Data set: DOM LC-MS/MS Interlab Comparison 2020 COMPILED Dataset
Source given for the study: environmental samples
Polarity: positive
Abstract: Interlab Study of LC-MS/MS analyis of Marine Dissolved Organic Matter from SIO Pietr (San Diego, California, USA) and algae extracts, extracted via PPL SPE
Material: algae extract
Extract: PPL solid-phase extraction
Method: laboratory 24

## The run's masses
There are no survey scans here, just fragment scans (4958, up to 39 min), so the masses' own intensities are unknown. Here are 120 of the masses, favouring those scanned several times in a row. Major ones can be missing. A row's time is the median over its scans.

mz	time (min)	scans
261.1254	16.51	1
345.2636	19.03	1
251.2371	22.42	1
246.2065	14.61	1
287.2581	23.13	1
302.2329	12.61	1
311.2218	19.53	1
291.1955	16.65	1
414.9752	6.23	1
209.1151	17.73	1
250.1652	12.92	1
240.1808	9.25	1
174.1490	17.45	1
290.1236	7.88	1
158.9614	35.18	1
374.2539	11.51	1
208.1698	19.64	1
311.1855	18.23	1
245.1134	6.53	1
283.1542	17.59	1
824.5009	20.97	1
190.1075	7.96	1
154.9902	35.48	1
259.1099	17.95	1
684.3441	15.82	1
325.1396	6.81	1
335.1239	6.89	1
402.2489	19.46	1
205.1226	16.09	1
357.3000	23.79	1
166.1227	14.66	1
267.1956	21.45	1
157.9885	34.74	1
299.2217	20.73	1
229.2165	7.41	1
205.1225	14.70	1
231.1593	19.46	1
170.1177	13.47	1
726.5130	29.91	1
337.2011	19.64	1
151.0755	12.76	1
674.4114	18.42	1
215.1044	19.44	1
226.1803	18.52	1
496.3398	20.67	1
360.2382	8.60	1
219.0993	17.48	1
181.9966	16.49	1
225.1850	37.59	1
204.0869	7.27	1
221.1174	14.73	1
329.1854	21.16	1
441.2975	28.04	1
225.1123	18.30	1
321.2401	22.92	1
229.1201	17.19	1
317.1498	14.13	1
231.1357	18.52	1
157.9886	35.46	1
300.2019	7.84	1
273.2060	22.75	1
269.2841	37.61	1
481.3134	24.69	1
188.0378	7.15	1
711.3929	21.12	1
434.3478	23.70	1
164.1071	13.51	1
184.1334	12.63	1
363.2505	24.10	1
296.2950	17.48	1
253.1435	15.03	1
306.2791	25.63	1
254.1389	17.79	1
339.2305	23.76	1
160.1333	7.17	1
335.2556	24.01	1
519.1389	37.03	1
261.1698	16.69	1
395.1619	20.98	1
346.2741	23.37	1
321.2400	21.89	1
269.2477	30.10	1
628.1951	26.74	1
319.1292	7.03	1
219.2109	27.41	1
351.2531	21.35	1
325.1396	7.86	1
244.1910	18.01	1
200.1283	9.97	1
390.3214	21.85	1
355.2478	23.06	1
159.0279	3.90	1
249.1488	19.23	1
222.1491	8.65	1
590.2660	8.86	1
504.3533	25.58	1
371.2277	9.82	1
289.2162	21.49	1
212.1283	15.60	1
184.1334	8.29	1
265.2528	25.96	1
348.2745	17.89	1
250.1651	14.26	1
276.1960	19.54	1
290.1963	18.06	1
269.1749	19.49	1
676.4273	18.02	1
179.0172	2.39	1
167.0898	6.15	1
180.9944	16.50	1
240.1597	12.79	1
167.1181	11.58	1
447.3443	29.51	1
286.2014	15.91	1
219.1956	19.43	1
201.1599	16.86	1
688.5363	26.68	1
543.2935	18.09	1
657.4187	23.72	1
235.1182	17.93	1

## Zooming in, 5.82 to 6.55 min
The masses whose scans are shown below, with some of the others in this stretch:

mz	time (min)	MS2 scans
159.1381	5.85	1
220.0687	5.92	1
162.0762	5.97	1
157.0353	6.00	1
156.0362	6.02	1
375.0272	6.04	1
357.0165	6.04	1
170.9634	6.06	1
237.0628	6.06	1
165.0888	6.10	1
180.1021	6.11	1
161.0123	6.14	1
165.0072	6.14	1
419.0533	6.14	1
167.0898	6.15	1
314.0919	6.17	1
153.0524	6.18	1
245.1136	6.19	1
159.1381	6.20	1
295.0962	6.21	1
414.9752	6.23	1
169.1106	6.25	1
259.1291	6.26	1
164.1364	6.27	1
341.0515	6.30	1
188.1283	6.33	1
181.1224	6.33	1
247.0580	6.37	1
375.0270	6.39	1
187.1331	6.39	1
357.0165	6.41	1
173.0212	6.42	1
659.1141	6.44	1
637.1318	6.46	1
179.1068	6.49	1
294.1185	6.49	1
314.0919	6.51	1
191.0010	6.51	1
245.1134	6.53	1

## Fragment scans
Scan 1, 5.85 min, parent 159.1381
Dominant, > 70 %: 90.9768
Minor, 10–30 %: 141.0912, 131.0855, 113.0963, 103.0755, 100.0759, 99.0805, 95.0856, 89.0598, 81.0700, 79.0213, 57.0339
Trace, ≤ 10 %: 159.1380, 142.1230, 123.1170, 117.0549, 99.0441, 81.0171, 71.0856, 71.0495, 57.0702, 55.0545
Assigned product ions: 103.0755 C5H11O2+, 95.0856 C7H11+, 81.0700 C6H9+. Likely formula C9H18O2 ([M+H]+, ion C9H19O2+).

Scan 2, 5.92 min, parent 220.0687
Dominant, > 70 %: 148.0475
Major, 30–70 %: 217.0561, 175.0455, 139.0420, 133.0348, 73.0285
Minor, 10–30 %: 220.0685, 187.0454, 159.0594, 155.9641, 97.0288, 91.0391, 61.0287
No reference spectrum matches. No confident formula. Low-mass fragments fit 97.0288 C5H5O2+, 91.0391 C3H7O3+, 73.0285 C3H5O2+, 61.0287 C2H5O2+.

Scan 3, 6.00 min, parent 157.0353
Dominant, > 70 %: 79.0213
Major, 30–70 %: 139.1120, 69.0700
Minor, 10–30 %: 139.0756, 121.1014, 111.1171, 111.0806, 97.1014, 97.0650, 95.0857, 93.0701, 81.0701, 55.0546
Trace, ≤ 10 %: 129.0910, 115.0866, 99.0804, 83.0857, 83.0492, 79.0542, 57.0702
Best ion formula, uncertain: C4H13O2S2+. Some main peaks are unassigned, so the spectrum may be mixed.

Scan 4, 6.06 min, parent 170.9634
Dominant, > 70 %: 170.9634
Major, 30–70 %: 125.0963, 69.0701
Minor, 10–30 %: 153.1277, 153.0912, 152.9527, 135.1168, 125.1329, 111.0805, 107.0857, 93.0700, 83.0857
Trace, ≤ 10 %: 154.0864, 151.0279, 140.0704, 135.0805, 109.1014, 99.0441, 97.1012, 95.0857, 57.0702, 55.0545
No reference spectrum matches. No confident formula. Precursor loses H2O to 152.9527.

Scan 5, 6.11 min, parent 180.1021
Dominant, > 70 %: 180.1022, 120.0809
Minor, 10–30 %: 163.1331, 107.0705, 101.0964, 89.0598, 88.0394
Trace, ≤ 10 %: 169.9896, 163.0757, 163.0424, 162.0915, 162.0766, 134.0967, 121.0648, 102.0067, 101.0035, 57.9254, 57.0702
Assigned product ions: 163.0757 C10H11O2+, 134.0967 C9H12N+, 121.0648 C8H9O+, 120.0809 C8H10N+, 88.0394 C3H6NO2+, 57.0702 C4H9+. [M+H]+ of C10H13NO2; a weak lead is Methyl l-phenylalaninate, COC(=O)C(N)Cc1ccccc1 or something close to it.
Ranked candidates for C10H13NO2 [M+H]+:
  Methyl l-phenylalaninate, COC(=O)C(N)Cc1ccccc1 0.35
  something else 0.65

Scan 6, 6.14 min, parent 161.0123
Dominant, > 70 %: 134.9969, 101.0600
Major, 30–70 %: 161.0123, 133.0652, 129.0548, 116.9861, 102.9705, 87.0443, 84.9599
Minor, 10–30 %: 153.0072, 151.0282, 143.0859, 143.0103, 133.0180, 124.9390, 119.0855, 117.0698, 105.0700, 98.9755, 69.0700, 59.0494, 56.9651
Likely calcium adduct ion: CaC4H9O4+.

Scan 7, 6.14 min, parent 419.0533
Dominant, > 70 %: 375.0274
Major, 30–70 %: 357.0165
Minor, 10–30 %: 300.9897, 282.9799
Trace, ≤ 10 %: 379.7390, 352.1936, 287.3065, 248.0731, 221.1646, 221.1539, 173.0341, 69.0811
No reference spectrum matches. Ranked ion formulas (unconfirmed): C20H16ClO8+ 0.19.

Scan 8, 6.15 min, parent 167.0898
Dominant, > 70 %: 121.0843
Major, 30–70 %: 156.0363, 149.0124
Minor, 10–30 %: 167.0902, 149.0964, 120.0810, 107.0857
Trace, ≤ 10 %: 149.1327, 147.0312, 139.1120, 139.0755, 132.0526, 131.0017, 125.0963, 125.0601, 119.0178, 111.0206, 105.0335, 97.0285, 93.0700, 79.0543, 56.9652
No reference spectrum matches. No confident formula. Precursor loses CH2O2 to 121.0843. Low-mass fragments fit 107.0857 C8H11+, 93.0700 C7H9+.

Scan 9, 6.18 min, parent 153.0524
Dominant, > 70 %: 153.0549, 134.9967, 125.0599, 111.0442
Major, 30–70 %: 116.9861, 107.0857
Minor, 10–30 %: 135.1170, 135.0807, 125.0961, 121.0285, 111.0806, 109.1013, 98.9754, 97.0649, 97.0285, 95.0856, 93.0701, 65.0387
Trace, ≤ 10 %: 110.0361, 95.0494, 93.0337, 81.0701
Assigned ions: 125.0599 C7H9O2+, 121.0285 C7H5O2+, 111.0442 C6H7O2+, 97.0649 C6H9O+, 97.0285 C5H5O2+, 65.0387 C5H5+. Composition C8H9O3+; not identified further.

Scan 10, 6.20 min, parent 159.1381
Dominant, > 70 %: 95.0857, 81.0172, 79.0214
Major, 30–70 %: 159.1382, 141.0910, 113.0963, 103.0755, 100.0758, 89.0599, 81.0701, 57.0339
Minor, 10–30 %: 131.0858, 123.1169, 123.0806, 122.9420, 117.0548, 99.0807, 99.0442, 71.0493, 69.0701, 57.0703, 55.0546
Fragments: 95.0857 C7H11+, 81.0701 C6H9+, 57.0339 C3H5O+. Likely formula C9H18O2 ([M+H]+, ion C9H19O2+).

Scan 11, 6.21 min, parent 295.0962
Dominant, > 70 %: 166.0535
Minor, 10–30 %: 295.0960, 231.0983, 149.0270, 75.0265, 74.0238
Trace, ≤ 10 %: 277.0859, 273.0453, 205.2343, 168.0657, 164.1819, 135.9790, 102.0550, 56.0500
Assigned product ions: 231.0983 C9H15N2O5+, 168.0657 C8H10NO3+, 166.0535 C5H12NO3S+, 149.0270 C5H9O3S+, 102.0550 C4H8NO2+, 74.0238 C2H4NO2+. [M+H]+ of C10H18N2O6S; best candidate, uncertain: gamma-Glutamyl-methionine sulfoxide, C[S+]([O-])CCC(NC(=O)CCC(N)C(=O)O)C(=O)O. Class: Carboxylic acids and derivatives.
Ranked candidates for C10H18N2O6S [M+H]+:
  gamma-Glutamyl-methionine sulfoxide, C[S+]([O-])CCC(NC(=O)CCC(N)C(=O)O)C(=O)O 0.53
  C[S+]([O-])CCC(NC(=O)C(N)CCC(=O)O)C(=O)O 0.04
  something else 0.43

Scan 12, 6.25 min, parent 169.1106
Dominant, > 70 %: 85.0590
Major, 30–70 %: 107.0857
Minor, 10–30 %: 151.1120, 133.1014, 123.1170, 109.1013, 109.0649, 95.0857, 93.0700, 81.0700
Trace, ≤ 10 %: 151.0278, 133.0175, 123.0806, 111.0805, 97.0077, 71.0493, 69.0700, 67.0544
Possibly a dimer of the ion at 85.0590. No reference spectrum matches. No confident formula. Low-mass fragments fit 123.1170 C9H15+, 109.1013 C8H13+, 109.0649 C7H9O+, 107.0857 C8H11+, 93.0700 C7H9+.

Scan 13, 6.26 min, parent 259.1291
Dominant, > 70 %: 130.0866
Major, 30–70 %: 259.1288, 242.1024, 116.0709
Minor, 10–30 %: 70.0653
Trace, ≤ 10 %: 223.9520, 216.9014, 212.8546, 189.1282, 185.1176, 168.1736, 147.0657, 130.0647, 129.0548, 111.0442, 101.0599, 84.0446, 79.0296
Assigned ions: 242.1024 C11H16NO5+, 130.0866 C6H12NO2+, 116.0709 C5H10NO2+, 70.0653 C4H8N+. Likely formula C11H18N2O5 ([M+H]+, ion C11H19N2O5+). Class: Carboxylic acids and derivatives.
Ranked candidates for C11H18N2O5 [M+H]+:
  COC(=O)C1CCCN1C(=O)CCC(N)C(=O)O (in silico) 0.14
  something else 0.86

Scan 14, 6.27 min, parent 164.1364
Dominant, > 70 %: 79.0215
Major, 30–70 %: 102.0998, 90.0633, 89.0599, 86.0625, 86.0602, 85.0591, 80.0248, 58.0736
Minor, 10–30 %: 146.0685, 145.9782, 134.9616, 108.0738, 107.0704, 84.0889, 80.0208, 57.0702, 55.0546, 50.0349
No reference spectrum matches. No confident formula. Precursor loses C4H8 to 108.0738.

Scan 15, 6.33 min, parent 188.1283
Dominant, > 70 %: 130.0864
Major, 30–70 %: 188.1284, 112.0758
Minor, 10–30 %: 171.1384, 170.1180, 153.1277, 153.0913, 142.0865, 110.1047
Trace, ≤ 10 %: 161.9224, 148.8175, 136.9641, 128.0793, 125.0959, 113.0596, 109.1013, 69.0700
Fragment formulas: 130.0864 C6H12NO2+, 112.0758 C6H10NO+. Likely formula C9H17NO3 ([M+H]+, ion C9H18NO3+).

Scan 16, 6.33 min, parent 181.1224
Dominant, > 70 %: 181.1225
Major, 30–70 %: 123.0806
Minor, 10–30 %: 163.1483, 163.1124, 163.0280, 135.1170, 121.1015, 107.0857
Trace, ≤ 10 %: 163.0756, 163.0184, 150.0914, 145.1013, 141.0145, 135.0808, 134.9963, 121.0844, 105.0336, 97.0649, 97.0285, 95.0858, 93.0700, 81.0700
Peaks explained: 163.1124 C11H15O+, 123.0806 C8H11O+, 107.0857 C8H11+. Composition C11H17O2+; not identified further.
Ranked candidates for C11H16O2 [M+H]+:
  Dihydroactinidiolide, CC1(C)CCCC2(C)OC(=O)C=C12 0.09
  CC1=C(C)C2(C)CC(=O)OC2(C)C1 0.04
  something else 0.87

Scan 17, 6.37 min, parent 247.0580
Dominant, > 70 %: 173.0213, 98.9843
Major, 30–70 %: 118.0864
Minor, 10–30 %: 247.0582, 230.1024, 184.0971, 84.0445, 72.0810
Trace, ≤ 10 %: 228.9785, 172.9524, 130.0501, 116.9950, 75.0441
Assigned product ions: 173.0213 C3H10O6P+, 98.9843 H4O4P+. [M+H]+ of C6H15O8P; best candidate, uncertain: glycero-3-phospho-(1'-glycerol), O=P(O)(OCC(O)CO)OCC(O)CO.
Ranked candidates for C6H15O8P [M+H]+:
  glycero-3-phospho-(1'-glycerol), O=P(O)(OCC(O)CO)OCC(O)CO 0.53
  bis(1,3-dihydroxypropan-2-yl) hydrogen phosphate, O=P(O)(OC(CO)CO)OC(CO)CO 0.08
  O=P(O)(OCC(O)CO)OC(CO)CO 0.05
  something else 0.34

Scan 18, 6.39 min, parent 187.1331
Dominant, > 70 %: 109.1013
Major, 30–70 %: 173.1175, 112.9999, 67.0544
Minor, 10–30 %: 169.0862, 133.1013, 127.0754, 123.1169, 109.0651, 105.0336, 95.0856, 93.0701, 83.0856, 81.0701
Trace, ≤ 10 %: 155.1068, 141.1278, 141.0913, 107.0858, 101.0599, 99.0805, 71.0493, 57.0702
Peaks explained: 173.1175 C9H17O3+, 109.1013 C8H13+, 109.0651 C7H9O+, 67.0544 C5H7+. Likely formula C10H18O3 ([M+H]+, ion C10H19O3+).

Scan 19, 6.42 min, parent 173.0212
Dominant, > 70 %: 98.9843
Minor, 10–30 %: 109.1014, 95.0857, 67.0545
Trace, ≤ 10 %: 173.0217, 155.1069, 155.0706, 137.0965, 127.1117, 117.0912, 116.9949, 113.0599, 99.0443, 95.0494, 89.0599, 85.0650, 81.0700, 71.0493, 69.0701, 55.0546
Fragment formulas: 116.9949 H6O5P+, 98.9843 H4O4P+. Likely formula C3H9O6P ([M+H]+, ion C3H10O6P+).

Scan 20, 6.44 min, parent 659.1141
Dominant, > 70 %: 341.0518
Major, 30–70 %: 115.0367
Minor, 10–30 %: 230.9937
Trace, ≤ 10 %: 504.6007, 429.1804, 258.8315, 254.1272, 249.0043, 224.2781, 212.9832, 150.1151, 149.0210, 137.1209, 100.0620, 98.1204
Best ion formula, uncertain: C18H36NaO20S2+.

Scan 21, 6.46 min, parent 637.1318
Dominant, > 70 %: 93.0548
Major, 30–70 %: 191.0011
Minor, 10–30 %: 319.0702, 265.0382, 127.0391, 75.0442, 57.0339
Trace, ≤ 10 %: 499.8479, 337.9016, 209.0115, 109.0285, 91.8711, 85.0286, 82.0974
Assigned ions: 319.0702 C9H19O10S+, 191.0011 C6H7O5S+, 93.0548 C3H9O3+, 75.0442 C3H7O2+. Composition C18H37O20S2+; not identified further. Class: Glycerolipids.

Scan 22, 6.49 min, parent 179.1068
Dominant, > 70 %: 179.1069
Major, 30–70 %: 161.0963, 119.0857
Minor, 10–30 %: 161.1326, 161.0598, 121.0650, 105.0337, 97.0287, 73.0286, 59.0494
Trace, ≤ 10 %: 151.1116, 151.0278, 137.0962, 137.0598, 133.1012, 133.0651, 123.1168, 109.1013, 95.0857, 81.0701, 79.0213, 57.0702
Assigned ions: 161.0963 C11H13O+, 119.0857 C9H11+, 59.0494 C3H7O+. Composition C11H15O2+; not identified further.

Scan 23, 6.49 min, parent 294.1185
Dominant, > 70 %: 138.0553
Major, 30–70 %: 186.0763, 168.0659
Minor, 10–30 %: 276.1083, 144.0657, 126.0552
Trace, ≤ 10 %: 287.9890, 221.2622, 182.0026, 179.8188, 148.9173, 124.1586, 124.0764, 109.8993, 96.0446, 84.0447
Neutral losses: H2O (water) to 276.1083. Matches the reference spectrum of N-Acetylmuramic Acid. Formula C11H19NO8, ion [M+H]+, structure C1(O)C(CO)OC(O)C(N=C(C)O)C1OC(C)C(=O)O. Belongs to Organic oxygen compounds / Organooxygen compounds.

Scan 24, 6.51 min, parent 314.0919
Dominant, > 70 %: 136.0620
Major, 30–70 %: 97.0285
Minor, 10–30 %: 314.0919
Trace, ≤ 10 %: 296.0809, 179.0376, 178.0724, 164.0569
Fragment formulas: 136.0620 C5H6N5+, 97.0285 C5H5O2+. C11H15N5O4S, seen as [M+H]+. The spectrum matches 5'-Deoxy-5'-(methylsulfinyl)adenosine, CS(=O)CC1OC(n2cnc3c(N)ncnc32)C(O)C1O (MSI level 2).

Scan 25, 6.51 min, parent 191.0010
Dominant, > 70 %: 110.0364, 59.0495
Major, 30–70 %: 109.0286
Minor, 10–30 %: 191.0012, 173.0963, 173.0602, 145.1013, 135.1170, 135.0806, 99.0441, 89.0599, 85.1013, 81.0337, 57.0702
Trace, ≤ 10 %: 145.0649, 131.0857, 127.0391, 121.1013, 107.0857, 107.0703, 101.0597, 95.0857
Assigned ions: 109.0286 C6H5O2+, 99.0441 C5H7O2+, 59.0495 C3H7O+. Likely formula C6H6O5S ([M+H]+, ion C6H7O5S+).
Ranked candidates for C6H6O5S [M+H]+:
  Dobesilic acid, O=S(=O)(O)c1cc(O)ccc1O 0.25
  something else 0.75

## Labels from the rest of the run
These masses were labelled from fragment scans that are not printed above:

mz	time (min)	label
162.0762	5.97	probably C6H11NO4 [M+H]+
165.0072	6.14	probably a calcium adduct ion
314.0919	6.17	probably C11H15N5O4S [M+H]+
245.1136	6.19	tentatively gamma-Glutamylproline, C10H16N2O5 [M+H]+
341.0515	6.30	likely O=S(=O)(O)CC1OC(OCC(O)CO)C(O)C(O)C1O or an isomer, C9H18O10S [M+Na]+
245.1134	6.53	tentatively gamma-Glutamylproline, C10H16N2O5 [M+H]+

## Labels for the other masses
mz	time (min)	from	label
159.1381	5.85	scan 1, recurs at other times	probably C9H18O2 [M+H]+ (perhaps background, or a peak's tail)
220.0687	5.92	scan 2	unassigned
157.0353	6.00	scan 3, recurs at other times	tentatively C4H13O2S2+ (the spectrum may be mixed) (perhaps background, or a peak's tail)
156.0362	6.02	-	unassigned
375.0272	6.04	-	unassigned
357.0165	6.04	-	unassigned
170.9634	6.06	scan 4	unassigned
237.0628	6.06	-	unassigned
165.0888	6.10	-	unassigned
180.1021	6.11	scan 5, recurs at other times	tentatively Methyl l-phenylalaninate or an isomer, C10H13NO2 [M+H]+ (perhaps background, or a peak's tail)
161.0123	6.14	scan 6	probably a calcium adduct ion
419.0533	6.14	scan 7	unassigned
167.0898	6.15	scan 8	unassigned
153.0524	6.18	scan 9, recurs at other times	probably C8H9O3+ (perhaps background, or a peak's tail)
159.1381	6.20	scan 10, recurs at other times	probably C9H18O2 [M+H]+ (perhaps background, or a peak's tail)
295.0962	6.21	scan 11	tentatively gamma-Glutamyl-methionine sulfoxide, C10H18N2O6S [M+H]+
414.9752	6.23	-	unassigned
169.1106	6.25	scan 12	unassigned
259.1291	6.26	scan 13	probably C11H18N2O5 [M+H]+
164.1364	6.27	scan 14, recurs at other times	unassigned (perhaps background, or a peak's tail)
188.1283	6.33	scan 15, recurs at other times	probably C9H17NO3 [M+H]+ (perhaps background, or a peak's tail)
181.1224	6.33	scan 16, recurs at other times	C11H17O2+ (perhaps background, or a peak's tail)
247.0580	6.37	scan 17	tentatively glycero-3-phospho-(1'-glycerol), C6H15O8P [M+H]+
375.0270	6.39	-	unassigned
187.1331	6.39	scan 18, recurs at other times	probably C10H18O3 [M+H]+ (perhaps background, or a peak's tail)
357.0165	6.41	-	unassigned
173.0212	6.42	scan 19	probably C3H9O6P [M+H]+
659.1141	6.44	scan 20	tentatively C18H36NaO20S2+
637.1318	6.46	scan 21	C18H37O20S2+
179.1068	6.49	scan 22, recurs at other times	C11H15O2+ (perhaps background, or a peak's tail)
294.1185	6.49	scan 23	putatively N-Acetylmuramic Acid, C11H19NO8 [M+H]+
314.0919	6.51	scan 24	putatively 5'-Deoxy-5'-(methylsulfinyl)adenosine, C11H15N5O4S [M+H]+
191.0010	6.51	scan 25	probably C6H6O5S [M+H]+